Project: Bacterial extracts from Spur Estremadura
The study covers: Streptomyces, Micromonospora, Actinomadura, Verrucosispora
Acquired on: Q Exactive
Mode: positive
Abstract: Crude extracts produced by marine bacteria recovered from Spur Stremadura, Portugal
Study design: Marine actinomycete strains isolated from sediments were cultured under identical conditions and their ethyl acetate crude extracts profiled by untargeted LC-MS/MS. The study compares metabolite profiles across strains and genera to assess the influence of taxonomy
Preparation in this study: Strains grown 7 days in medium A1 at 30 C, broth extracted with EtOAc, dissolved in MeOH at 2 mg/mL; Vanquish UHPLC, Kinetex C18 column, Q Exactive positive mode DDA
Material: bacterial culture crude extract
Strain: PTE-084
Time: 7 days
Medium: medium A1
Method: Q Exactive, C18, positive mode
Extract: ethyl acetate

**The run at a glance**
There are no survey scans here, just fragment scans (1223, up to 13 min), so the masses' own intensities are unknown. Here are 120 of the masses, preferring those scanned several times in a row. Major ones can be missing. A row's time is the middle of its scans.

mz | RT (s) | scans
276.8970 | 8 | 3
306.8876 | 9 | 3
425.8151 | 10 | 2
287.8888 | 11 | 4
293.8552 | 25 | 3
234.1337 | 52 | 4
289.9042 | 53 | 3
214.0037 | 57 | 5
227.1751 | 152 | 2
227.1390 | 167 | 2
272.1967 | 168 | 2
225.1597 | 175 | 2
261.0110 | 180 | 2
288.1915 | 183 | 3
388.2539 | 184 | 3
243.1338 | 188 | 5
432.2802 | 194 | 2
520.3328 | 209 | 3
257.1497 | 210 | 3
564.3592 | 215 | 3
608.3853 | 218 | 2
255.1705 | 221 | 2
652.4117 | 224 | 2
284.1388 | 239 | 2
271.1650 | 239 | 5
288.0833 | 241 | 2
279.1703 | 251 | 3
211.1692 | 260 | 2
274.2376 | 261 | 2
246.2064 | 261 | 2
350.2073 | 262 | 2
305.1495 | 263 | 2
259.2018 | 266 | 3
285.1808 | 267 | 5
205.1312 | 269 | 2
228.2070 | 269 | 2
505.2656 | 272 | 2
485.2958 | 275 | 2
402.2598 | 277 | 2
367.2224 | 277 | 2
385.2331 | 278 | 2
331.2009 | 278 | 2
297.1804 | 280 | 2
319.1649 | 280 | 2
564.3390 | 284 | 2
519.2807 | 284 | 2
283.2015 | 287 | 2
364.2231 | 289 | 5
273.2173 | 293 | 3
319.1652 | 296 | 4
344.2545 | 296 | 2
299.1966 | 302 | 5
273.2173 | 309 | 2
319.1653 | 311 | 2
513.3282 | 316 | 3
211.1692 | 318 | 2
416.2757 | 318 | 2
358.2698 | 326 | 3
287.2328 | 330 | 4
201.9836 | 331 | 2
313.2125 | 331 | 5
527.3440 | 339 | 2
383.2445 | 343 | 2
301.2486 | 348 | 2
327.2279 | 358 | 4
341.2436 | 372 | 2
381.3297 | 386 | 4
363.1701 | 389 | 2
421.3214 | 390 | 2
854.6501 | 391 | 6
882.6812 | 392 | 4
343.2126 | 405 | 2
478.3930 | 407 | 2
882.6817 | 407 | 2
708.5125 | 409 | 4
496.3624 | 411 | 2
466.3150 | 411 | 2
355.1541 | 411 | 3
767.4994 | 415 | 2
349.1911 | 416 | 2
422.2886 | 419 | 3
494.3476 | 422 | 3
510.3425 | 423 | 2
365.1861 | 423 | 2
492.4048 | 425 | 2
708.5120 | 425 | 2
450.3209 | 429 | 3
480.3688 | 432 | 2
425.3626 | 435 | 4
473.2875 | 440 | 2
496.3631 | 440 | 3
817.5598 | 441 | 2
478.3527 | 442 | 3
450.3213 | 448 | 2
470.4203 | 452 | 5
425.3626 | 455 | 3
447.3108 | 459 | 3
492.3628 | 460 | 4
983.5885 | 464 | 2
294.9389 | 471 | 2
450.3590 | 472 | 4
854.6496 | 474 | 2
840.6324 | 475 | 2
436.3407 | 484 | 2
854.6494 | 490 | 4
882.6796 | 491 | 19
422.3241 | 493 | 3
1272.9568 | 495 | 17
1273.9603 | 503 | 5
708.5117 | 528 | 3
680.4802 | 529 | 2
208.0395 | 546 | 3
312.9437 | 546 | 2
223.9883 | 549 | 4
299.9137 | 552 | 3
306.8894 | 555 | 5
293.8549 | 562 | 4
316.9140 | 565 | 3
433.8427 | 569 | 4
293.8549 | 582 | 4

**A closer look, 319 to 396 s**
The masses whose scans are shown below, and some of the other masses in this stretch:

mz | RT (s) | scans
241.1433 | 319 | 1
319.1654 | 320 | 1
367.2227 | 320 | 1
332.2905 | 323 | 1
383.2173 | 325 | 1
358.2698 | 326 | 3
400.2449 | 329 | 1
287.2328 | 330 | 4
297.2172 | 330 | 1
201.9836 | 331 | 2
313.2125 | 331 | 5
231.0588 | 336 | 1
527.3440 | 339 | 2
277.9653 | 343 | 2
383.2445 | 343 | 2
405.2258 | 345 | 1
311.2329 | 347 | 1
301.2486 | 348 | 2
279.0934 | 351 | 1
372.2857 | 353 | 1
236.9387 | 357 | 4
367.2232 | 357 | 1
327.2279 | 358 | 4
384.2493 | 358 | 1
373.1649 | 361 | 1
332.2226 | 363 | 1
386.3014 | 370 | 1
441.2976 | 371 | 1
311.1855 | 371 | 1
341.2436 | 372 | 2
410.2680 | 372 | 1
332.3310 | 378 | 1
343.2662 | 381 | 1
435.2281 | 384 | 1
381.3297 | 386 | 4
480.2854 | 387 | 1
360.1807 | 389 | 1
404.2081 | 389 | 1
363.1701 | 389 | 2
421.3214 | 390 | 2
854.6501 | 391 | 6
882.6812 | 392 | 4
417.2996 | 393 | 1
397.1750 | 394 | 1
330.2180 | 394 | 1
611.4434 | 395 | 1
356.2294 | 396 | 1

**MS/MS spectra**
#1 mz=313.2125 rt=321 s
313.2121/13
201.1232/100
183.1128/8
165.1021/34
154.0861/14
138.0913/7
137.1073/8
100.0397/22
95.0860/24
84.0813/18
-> Tentative composition C16H29N2O4+. Confidence 0.64.
Fragment ions: m/z 313.2121 C16H29N2O4+ precursor; m/z 201.1232 C9H17N2O3+; m/z 183.1128 C9H15N2O2+; m/z 165.1021 C9H13N2O+; m/z 154.0861 C8H12NO2+; m/z 138.0913 C8H12NO+; m/z 137.1073 C8H13N2+; m/z 100.0397 C4H6NO2+; m/z 95.0860 C7H11+; m/z 84.0813 C5H10N+

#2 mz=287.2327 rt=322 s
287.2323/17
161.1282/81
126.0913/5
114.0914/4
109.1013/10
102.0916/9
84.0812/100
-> C15H31N2O3+; most likely C15H30N2O3 as [M+H]+. No structure assigned. Confidence 0.75. Class: Fatty Acyls.
Fragment ions: m/z 287.2323 C15H31N2O3+ precursor; m/z 161.1282 C7H17N2O2+; m/z 126.0913 C7H12NO+; m/z 114.0914 C6H12NO+; m/z 109.1013 C8H13+; m/z 102.0916 C5H12NO+; m/z 84.0812 C5H10N+

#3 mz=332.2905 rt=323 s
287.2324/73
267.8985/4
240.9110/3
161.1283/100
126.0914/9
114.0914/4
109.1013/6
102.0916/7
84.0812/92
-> Tentative composition C17H38N3O3+. Confidence 0.55.
Fragment ions: m/z 287.2324 C15H31N2O3+; m/z 161.1283 C7H17N2O2+; m/z 126.0914 C7H12NO+; m/z 109.1013 C8H13+; m/z 102.0916 C5H12NO+; m/z 84.0812 C5H10N+

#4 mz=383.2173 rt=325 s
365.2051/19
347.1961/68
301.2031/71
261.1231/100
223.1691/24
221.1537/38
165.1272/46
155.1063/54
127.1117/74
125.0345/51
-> Losses from the precursor: 2 H2O to 347.1961. Tentative formulas, best first: C19H31N2O6+ 0.90. Top candidate: [M+H]+ of C19H30N2O6. If C19H31N2O6+: assigned product ions: 347.1961 C19H27N2O4+, 301.2031 C16H29O5+, 223.1691 C14H23O2+, 221.1537 C14H21O2+, 165.1272 C11H17O+, 155.1063 C9H15O2+, 127.1117 C8H15O+, 125.0345 C5H5N2O2+. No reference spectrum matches.

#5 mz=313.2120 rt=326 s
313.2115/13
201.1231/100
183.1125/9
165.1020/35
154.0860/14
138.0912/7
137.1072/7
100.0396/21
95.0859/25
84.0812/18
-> Tentative composition C16H29N2O4+. Possibly formed in the source. Confidence 0.64.
Fragment ions: m/z 313.2115 C16H29N2O4+ precursor; m/z 201.1231 C9H17N2O3+; m/z 183.1125 C9H15N2O2+; m/z 165.1020 C9H13N2O+; m/z 154.0860 C8H12NO2+; m/z 138.0912 C8H12NO+; m/z 137.1072 C8H13N2+; m/z 100.0396 C4H6NO2+; m/z 95.0859 C7H11+; m/z 84.0812 C5H10N+

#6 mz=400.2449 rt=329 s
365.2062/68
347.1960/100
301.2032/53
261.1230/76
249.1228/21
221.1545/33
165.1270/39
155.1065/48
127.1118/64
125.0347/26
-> Tentative composition C19H34N3O6+. Confidence 0.59.
Ranked candidates for C19H30N2O6 [M+NH4]+: 21% CC(C)(O)C1CCC(C)(C2CCC(C)(C(O)Cc3c[nH]c([N+](=O)[O-])c3)O2)O1; 79% something else
Fragment ions: m/z 365.2062 C19H29N2O5+; m/z 347.1960 C19H27N2O4+; m/z 301.2032 C16H29O5+; m/z 221.1545 C14H21O2+; m/z 165.1270 C11H17O+; m/z 155.1065 C9H15O2+; m/z 127.1118 C8H15O+; m/z 125.0347 C5H5N2O2+

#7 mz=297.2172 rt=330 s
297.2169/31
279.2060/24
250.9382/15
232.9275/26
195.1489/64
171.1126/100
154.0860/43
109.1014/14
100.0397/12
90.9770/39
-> Tentative composition C16H29N2O3+. Confidence 0.87.
Fragment ions: m/z 297.2169 C16H29N2O3+ precursor; m/z 279.2060 C16H27N2O2+; m/z 195.1489 C11H19N2O+; m/z 171.1126 C8H15N2O2+; m/z 154.0860 C8H12NO2+; m/z 109.1014 C8H13+; m/z 100.0397 C4H6NO2+

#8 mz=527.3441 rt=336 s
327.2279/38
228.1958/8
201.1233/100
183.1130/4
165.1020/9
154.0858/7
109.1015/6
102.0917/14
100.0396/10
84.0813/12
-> C26H47N4O7+; most likely C26H46N4O7 as [M+H]+. No structure assigned. Confidence 0.91.
Fragment ions: m/z 327.2279 C17H31N2O4+; m/z 228.1958 C13H26NO2+; m/z 201.1233 C9H17N2O3+; m/z 165.1020 C9H13N2O+; m/z 154.0858 C8H12NO2+; m/z 109.1015 C8H13+; m/z 102.0917 C5H12NO+; m/z 100.0396 C4H6NO2+; m/z 84.0813 C5H10N+

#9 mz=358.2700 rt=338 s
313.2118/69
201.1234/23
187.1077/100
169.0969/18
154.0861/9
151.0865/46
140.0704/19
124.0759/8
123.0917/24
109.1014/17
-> Tentative composition C18H36N3O4+. Confidence 0.59.
Fragment ions: m/z 313.2118 C16H29N2O4+; m/z 201.1234 C9H17N2O3+; m/z 187.1077 C8H15N2O3+; m/z 169.0969 C8H13N2O2+; m/z 154.0861 C8H12NO2+; m/z 151.0865 C8H11N2O+; m/z 140.0704 C7H10NO2+; m/z 124.0759 C7H10NO+; m/z 123.0917 C7H11N2+; m/z 109.1014 C8H13+

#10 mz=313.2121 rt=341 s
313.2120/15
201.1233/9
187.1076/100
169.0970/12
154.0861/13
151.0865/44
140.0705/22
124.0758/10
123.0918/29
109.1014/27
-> Tentative formulas, best first: C16H29N2O4+ 0.70. Top candidate: [M+H]+ of C16H28N2O4. If C16H29N2O4+: peaks explained: 201.1233 C9H17N2O3+, 187.1076 C8H15N2O3+, 169.0970 C8H13N2O2+, 154.0861 C8H12NO2+, 151.0865 C8H11N2O+, 140.0705 C7H10NO2+, 124.0758 C7H10NO+, 123.0918 C7H11N2+, 109.1014 C8H13+. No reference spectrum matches.

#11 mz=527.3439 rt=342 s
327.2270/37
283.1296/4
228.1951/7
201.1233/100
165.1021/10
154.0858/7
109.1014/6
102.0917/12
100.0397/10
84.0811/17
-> C26H47N4O7+; most likely C26H46N4O7 as [M+H]+. No structure assigned. Confidence 0.91.
Fragment ions: m/z 327.2270 C17H31N2O4+; m/z 283.1296 C13H19N2O5+; m/z 201.1233 C9H17N2O3+; m/z 165.1021 C9H13N2O+; m/z 154.0858 C8H12NO2+; m/z 109.1014 C8H13+; m/z 102.0917 C5H12NO+; m/z 100.0397 C4H6NO2+; m/z 84.0811 C5H10N+

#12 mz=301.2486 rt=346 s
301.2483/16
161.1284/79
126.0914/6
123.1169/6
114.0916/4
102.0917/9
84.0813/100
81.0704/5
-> C16H33N2O3+; most likely C16H32N2O3 as [M+H]+. No structure assigned. Confidence 0.91.
Fragment ions: m/z 301.2483 C16H33N2O3+ precursor; m/z 161.1284 C7H17N2O2+; m/z 126.0914 C7H12NO+; m/z 123.1169 C9H15+; m/z 114.0916 C6H12NO+; m/z 102.0917 C5H12NO+; m/z 84.0813 C5H10N+; m/z 81.0704 C6H9+

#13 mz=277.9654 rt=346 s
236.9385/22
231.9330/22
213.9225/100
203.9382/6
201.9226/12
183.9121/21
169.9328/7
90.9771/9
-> Reads as inorganic or metal-containing ion. Confidence 0.80.

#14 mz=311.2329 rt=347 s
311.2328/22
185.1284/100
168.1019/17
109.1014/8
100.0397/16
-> C17H31N2O3+; most likely C17H30N2O3 as [M+H]+. No structure assigned. Confidence 0.71.
Fragment ions: m/z 311.2328 C17H31N2O3+ precursor; m/z 185.1284 C9H17N2O2+; m/z 168.1019 C9H14NO2+; m/z 109.1014 C8H13+; m/z 100.0397 C4H6NO2+

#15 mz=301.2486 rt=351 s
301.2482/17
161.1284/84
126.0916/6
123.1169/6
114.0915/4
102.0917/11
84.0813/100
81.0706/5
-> C16H33N2O3+; most likely C16H32N2O3 as [M+H]+. No structure assigned. Confidence 0.91.
Fragment ions: m/z 301.2482 C16H33N2O3+ precursor; m/z 161.1284 C7H17N2O2+; m/z 126.0916 C7H12NO+; m/z 123.1169 C9H15+; m/z 114.0915 C6H12NO+; m/z 102.0917 C5H12NO+; m/z 84.0813 C5H10N+; m/z 81.0706 C6H9+

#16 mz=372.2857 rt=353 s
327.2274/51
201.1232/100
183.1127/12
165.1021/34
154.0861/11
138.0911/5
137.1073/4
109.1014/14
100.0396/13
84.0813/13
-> Losses from the precursor: C2H7N to 327.2274. Tentative formulas, best first: C19H38N3O4+ 0.83. Top candidate: [M+H]+ of C19H37N3O4. If C19H38N3O4+: peaks explained: 327.2274 C17H31N2O4+, 201.1232 C9H17N2O3+, 183.1127 C9H15N2O2+, 165.1021 C9H13N2O+, 154.0861 C8H12NO2+, 138.0911 C8H12NO+, 137.1073 C8H13N2+, 109.1014 C8H13+, 100.0396 C4H6NO2+, 84.0813 C5H10N+. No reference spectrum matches.

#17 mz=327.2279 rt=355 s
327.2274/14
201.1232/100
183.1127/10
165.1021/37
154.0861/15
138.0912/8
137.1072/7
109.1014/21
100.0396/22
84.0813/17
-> Ion formula C17H31N2O4+; adduct and structure open. Confidence 0.99.
Fragment ions: m/z 327.2274 C17H31N2O4+ precursor; m/z 201.1232 C9H17N2O3+; m/z 183.1127 C9H15N2O2+; m/z 165.1021 C9H13N2O+; m/z 154.0861 C8H12NO2+; m/z 138.0912 C8H12NO+; m/z 137.1072 C8H13N2+; m/z 109.1014 C8H13+; m/z 100.0396 C4H6NO2+; m/z 84.0813 C5H10N+

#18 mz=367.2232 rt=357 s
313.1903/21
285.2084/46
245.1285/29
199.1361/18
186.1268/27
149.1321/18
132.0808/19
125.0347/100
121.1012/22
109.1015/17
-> C19H31N2O5+; most likely C19H30N2O5 as [M+H]+. No structure assigned. Confidence 0.95.
Ranked candidates for C19H30N2O5 [M+H]+: 13% Heronapyrrole D, CC(=CCc1c[nH]c([N+](=O)[O-])c1)CCC(O)C1(C)CCC(C(C)(C)O)O1; 87% something else
Fragment ions: m/z 313.1903 C19H25N2O2+; m/z 199.1361 C14H17N+•; m/z 149.1321 C11H17+; m/z 132.0808 C9H10N+; m/z 125.0347 C5H5N2O2+; m/z 121.1012 C9H13+; m/z 109.1015 C8H13+

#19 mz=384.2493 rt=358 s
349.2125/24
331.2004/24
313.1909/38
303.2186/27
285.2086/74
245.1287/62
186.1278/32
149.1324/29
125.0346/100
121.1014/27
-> Appears at about the same time as scan 18, and together they fit one molecule, C19H30N2O5, as [M+H]+ there and [M+NH4]+ here. So this ion is probably C19H34N3O5+.
Ranked candidates for C19H30N2O5 [M+NH4]+: 15% Heronapyrrole D, CC(=CCc1c[nH]c([N+](=O)[O-])c1)CCC(O)C1(C)CCC(C(C)(C)O)O1; 85% something else
Fragment ions: m/z 349.2125 C19H29N2O4+; m/z 313.1909 C19H25N2O2+; m/z 303.2186 C16H31O5+; m/z 186.1278 C13H16N+; m/z 149.1324 C11H17+; m/z 125.0346 C5H5N2O2+; m/z 121.1014 C9H13+

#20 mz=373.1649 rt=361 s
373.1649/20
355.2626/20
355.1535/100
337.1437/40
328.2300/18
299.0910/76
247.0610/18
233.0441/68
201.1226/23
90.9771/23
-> Ion formula C21H25O6+; adduct and structure open. Confidence 0.99.
Fragment ions: m/z 373.1649 C21H25O6+ precursor; m/z 355.1535 C21H23O5+; m/z 337.1437 C21H21O4+; m/z 299.0910 C17H15O5+; m/z 247.0610 C13H11O5+; m/z 233.0441 C12H9O5+

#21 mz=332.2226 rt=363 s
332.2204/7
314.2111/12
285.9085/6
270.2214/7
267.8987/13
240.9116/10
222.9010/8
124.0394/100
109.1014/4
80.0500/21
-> Ion formula C20H30NO3+; adduct and structure open. Confidence 0.96.
Fragment ions: m/z 332.2204 C20H30NO3+ precursor; m/z 314.2111 C20H28NO2+; m/z 270.2214 C19H28N+; m/z 124.0394 C6H6NO2+; m/z 109.1014 C8H13+; m/z 80.0500 C5H6N+

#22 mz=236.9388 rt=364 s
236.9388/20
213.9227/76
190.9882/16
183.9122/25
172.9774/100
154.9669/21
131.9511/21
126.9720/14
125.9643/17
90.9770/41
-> Reads as inorganic or metal-containing ion. Confidence 0.80.

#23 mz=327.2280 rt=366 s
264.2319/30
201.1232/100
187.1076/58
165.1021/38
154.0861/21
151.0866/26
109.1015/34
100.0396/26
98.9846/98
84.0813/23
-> C17H31N2O4+; most likely C17H30N2O4 as [M+H]+. No structure assigned. Confidence 0.76.
Fragment ions: m/z 201.1232 C9H17N2O3+; m/z 187.1076 C8H15N2O3+; m/z 165.1021 C9H13N2O+; m/z 154.0861 C8H12NO2+; m/z 151.0866 C8H11N2O+; m/z 109.1015 C8H13+; m/z 100.0396 C4H6NO2+; m/z 84.0813 C5H10N+

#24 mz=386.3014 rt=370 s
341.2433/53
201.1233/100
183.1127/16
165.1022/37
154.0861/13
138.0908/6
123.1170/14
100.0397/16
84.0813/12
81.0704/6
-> Losses from the precursor: C2H7N to 341.2433. Tentative formulas, best first: C20H40N3O4+ 0.83. Top candidate: [M+H]+ of C20H39N3O4. If C20H40N3O4+: fragment formulas: 341.2433 C18H33N2O4+, 201.1233 C9H17N2O3+, 183.1127 C9H15N2O2+, 165.1022 C9H13N2O+, 154.0861 C8H12NO2+, 138.0908 C8H12NO+, 123.1170 C9H15+, 100.0397 C4H6NO2+, 84.0813 C5H10N+, 81.0704 C6H9+. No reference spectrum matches.

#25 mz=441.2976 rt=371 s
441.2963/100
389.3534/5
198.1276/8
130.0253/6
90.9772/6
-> Tentative composition C26H42NaO4+. This scan alone may not settle the call.

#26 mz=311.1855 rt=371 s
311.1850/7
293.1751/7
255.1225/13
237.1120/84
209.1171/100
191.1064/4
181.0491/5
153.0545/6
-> C17H27O5+; most likely C17H26O5 as [M+H]+. No structure assigned. Confidence 0.83.
Fragment ions: m/z 311.1850 C17H27O5+ precursor; m/z 293.1751 C17H25O4+; m/z 255.1225 C13H19O5+; m/z 237.1120 C13H17O4+; m/z 209.1171 C12H17O3+; m/z 181.0491 C9H9O4+; m/z 153.0545 C8H9O3+

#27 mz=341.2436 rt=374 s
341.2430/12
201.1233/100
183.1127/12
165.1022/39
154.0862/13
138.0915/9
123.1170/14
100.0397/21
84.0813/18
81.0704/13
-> C18H33N2O4+; most likely C18H32N2O4 as [M+H]+. No structure assigned. Confidence 0.83.
Fragment ions: m/z 341.2430 C18H33N2O4+ precursor; m/z 201.1233 C9H17N2O3+; m/z 183.1127 C9H15N2O2+; m/z 165.1022 C9H13N2O+; m/z 154.0862 C8H12NO2+; m/z 138.0915 C8H12NO+; m/z 123.1170 C9H15+; m/z 100.0397 C4H6NO2+; m/z 84.0813 C5H10N+; m/z 81.0704 C6H9+

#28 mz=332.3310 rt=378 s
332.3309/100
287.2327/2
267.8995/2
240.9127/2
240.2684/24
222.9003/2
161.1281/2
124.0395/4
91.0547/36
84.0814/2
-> [M]+ of C23H42N; probably Benzyl-dimethyl-tetradecylammonium, CCCCCCCCCCCCCC[N+](C)(C)Cc1ccccc1 or a near isomer. Confidence 0.89. Class: Benzene and substituted derivatives.
Ranked candidates for C23H42N [M]+: 47% Benzyl-dimethyl-tetradecylammonium, CCCCCCCCCCCCCC[N+](C)(C)Cc1ccccc1; 53% something else
Fragment ions: m/z 332.3309 C23H42N+ precursor; m/z 240.2684 C16H34N+; m/z 91.0547 C7H7+; m/z 84.0814 C5H10N+

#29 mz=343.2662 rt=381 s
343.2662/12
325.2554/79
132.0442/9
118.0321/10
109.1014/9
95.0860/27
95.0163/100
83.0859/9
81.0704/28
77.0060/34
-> C20H39O2S+; most likely C20H38O2S as [M+H]+. No structure assigned. Confidence 0.74.
Ranked candidates for C20H38O2S [M+H]+: 18% CCCCCC=CCC=CCCCCCCCCS(=O)CCO (in silico); 82% something else
Fragment ions: m/z 343.2662 C20H39O2S+ precursor; m/z 325.2554 C20H37OS+; m/z 109.1014 C8H13+; m/z 95.0860 C7H11+; m/z 95.0163 C2H7O2S+; m/z 83.0859 C6H11+; m/z 81.0704 C6H9+; m/z 77.0060 C2H5OS+

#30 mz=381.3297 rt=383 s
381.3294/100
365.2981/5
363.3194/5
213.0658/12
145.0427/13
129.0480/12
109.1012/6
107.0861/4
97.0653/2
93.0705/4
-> Losses from the precursor: H2O to 363.3194. By mass alone: 109.1012 C8H13+, 107.0861 C8H11+, 97.0653 C6H9O+, 93.0705 C7H9+. Formula: undetermined. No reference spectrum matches.

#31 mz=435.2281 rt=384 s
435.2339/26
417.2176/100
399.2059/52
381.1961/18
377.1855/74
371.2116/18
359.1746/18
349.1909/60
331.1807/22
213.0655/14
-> Tentative composition C26H31N2O4+. Confidence 0.70.
Fragment ions: m/z 435.2339 C26H31N2O4+ precursor; m/z 417.2176 C26H29N2O3+; m/z 399.2059 C26H27N2O2+; m/z 381.1961 C26H25N2O+; m/z 377.1855 C23H25N2O3+; m/z 371.2116 C25H27N2O+; m/z 359.1746 C23H23N2O2+; m/z 349.1909 C22H25N2O2+; m/z 331.1807 C22H23N2O+; m/z 213.0655 C12H9N2O2+

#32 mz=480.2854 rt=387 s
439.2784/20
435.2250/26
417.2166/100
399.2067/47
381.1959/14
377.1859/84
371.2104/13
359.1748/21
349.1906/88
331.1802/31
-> Tentative composition C28H38N3O4+. Confidence 0.76.
Fragment ions: m/z 417.2166 C26H29N2O3+; m/z 399.2067 C26H27N2O2+; m/z 381.1959 C26H25N2O+; m/z 377.1859 C23H25N2O3+; m/z 371.2104 C22H29NO4+•; m/z 349.1906 C22H25N2O2+; m/z 331.1802 C22H23N2O+

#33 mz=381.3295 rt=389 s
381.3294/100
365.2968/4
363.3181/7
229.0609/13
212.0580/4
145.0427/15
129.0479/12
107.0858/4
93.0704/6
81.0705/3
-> By mass alone: 107.0858 C8H11+, 93.0704 C7H9+, 81.0705 C6H9+. Formula: undetermined. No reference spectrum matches.

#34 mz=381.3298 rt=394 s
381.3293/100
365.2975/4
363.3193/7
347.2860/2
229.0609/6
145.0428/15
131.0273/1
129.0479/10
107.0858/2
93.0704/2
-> Losses from the precursor: H2O to 363.3193. By mass alone: 107.0858 C8H11+, 93.0704 C7H9+. Formula: undetermined. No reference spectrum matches.

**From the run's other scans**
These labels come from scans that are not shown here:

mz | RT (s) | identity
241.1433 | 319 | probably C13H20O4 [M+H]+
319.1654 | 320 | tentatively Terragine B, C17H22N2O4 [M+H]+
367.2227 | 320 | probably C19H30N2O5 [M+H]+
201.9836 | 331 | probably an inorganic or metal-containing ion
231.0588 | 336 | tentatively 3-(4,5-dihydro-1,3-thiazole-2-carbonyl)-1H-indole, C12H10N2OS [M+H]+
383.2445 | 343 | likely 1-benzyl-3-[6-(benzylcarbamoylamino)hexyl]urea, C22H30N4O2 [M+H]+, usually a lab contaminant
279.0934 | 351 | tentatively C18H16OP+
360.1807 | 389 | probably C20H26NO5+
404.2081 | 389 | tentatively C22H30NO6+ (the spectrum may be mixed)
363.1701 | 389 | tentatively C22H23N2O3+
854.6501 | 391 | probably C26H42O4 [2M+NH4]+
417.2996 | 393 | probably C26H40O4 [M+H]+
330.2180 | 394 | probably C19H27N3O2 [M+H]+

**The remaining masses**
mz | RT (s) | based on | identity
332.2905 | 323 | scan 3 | tentatively C17H38N3O3+
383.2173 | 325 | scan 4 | not assigned
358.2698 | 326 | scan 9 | tentatively C18H36N3O4+
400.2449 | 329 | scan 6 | tentatively C19H34N3O6+
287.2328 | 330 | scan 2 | probably C15H30N2O3 [M+H]+
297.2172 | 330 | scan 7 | tentatively C16H29N2O3+
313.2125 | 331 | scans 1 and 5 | tentatively C16H29N2O4+
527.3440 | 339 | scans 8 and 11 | probably C26H46N4O7 [M+H]+
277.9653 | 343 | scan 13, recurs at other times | probably an inorganic or metal-containing ion (perhaps background, or a peak's tail)
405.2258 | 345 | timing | probably [M+Na]+ of the molecule that gives 383.2445 (C22H30N4O2), usually a lab contaminant
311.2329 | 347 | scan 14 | probably C17H30N2O3 [M+H]+
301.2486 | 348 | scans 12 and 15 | probably C16H32N2O3 [M+H]+
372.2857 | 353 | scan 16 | not assigned
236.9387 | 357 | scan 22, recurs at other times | probably an inorganic or metal-containing ion (perhaps background, or a peak's tail)
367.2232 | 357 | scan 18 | probably C19H30N2O5 [M+H]+
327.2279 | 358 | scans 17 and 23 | probably C17H30N2O4 [M+H]+
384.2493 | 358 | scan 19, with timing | probably [M+NH4]+ of the molecule that gives 367.2232 (C19H30N2O5)
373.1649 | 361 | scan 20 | C21H25O6+
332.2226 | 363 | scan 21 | C20H30NO3+
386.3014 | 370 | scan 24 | not assigned
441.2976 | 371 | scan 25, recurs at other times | tentatively C26H42NaO4+ (perhaps background, or a peak's tail)
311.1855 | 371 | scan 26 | probably C17H26O5 [M+H]+
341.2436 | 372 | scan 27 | probably C18H32N2O4 [M+H]+
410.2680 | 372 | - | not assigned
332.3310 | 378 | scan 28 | likely Benzyl-dimethyl-tetradecylammonium or an isomer, C23H42N [M]+, usually a lab contaminant
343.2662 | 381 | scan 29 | probably C20H38O2S [M+H]+
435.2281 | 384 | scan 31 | tentatively C26H31N2O4+
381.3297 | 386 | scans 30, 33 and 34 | not assigned
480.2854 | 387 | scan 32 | tentatively C28H38N3O4+
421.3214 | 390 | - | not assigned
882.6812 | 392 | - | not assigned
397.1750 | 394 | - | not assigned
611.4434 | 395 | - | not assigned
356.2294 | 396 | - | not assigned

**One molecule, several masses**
- At 343 s, 2 masses probably come from one molecule, likely 1-benzyl-3-[6-(benzylcarbamoylamino)hexyl]urea (C22H30N4O2), usually a lab contaminant: 383.2445 [M+H]+ and 405.2258 [M+Na]+.
- At 357 s, 2 masses probably come from one molecule, C19H30N2O5: 367.2232 [M+H]+ and 384.2493 [M+NH4]+.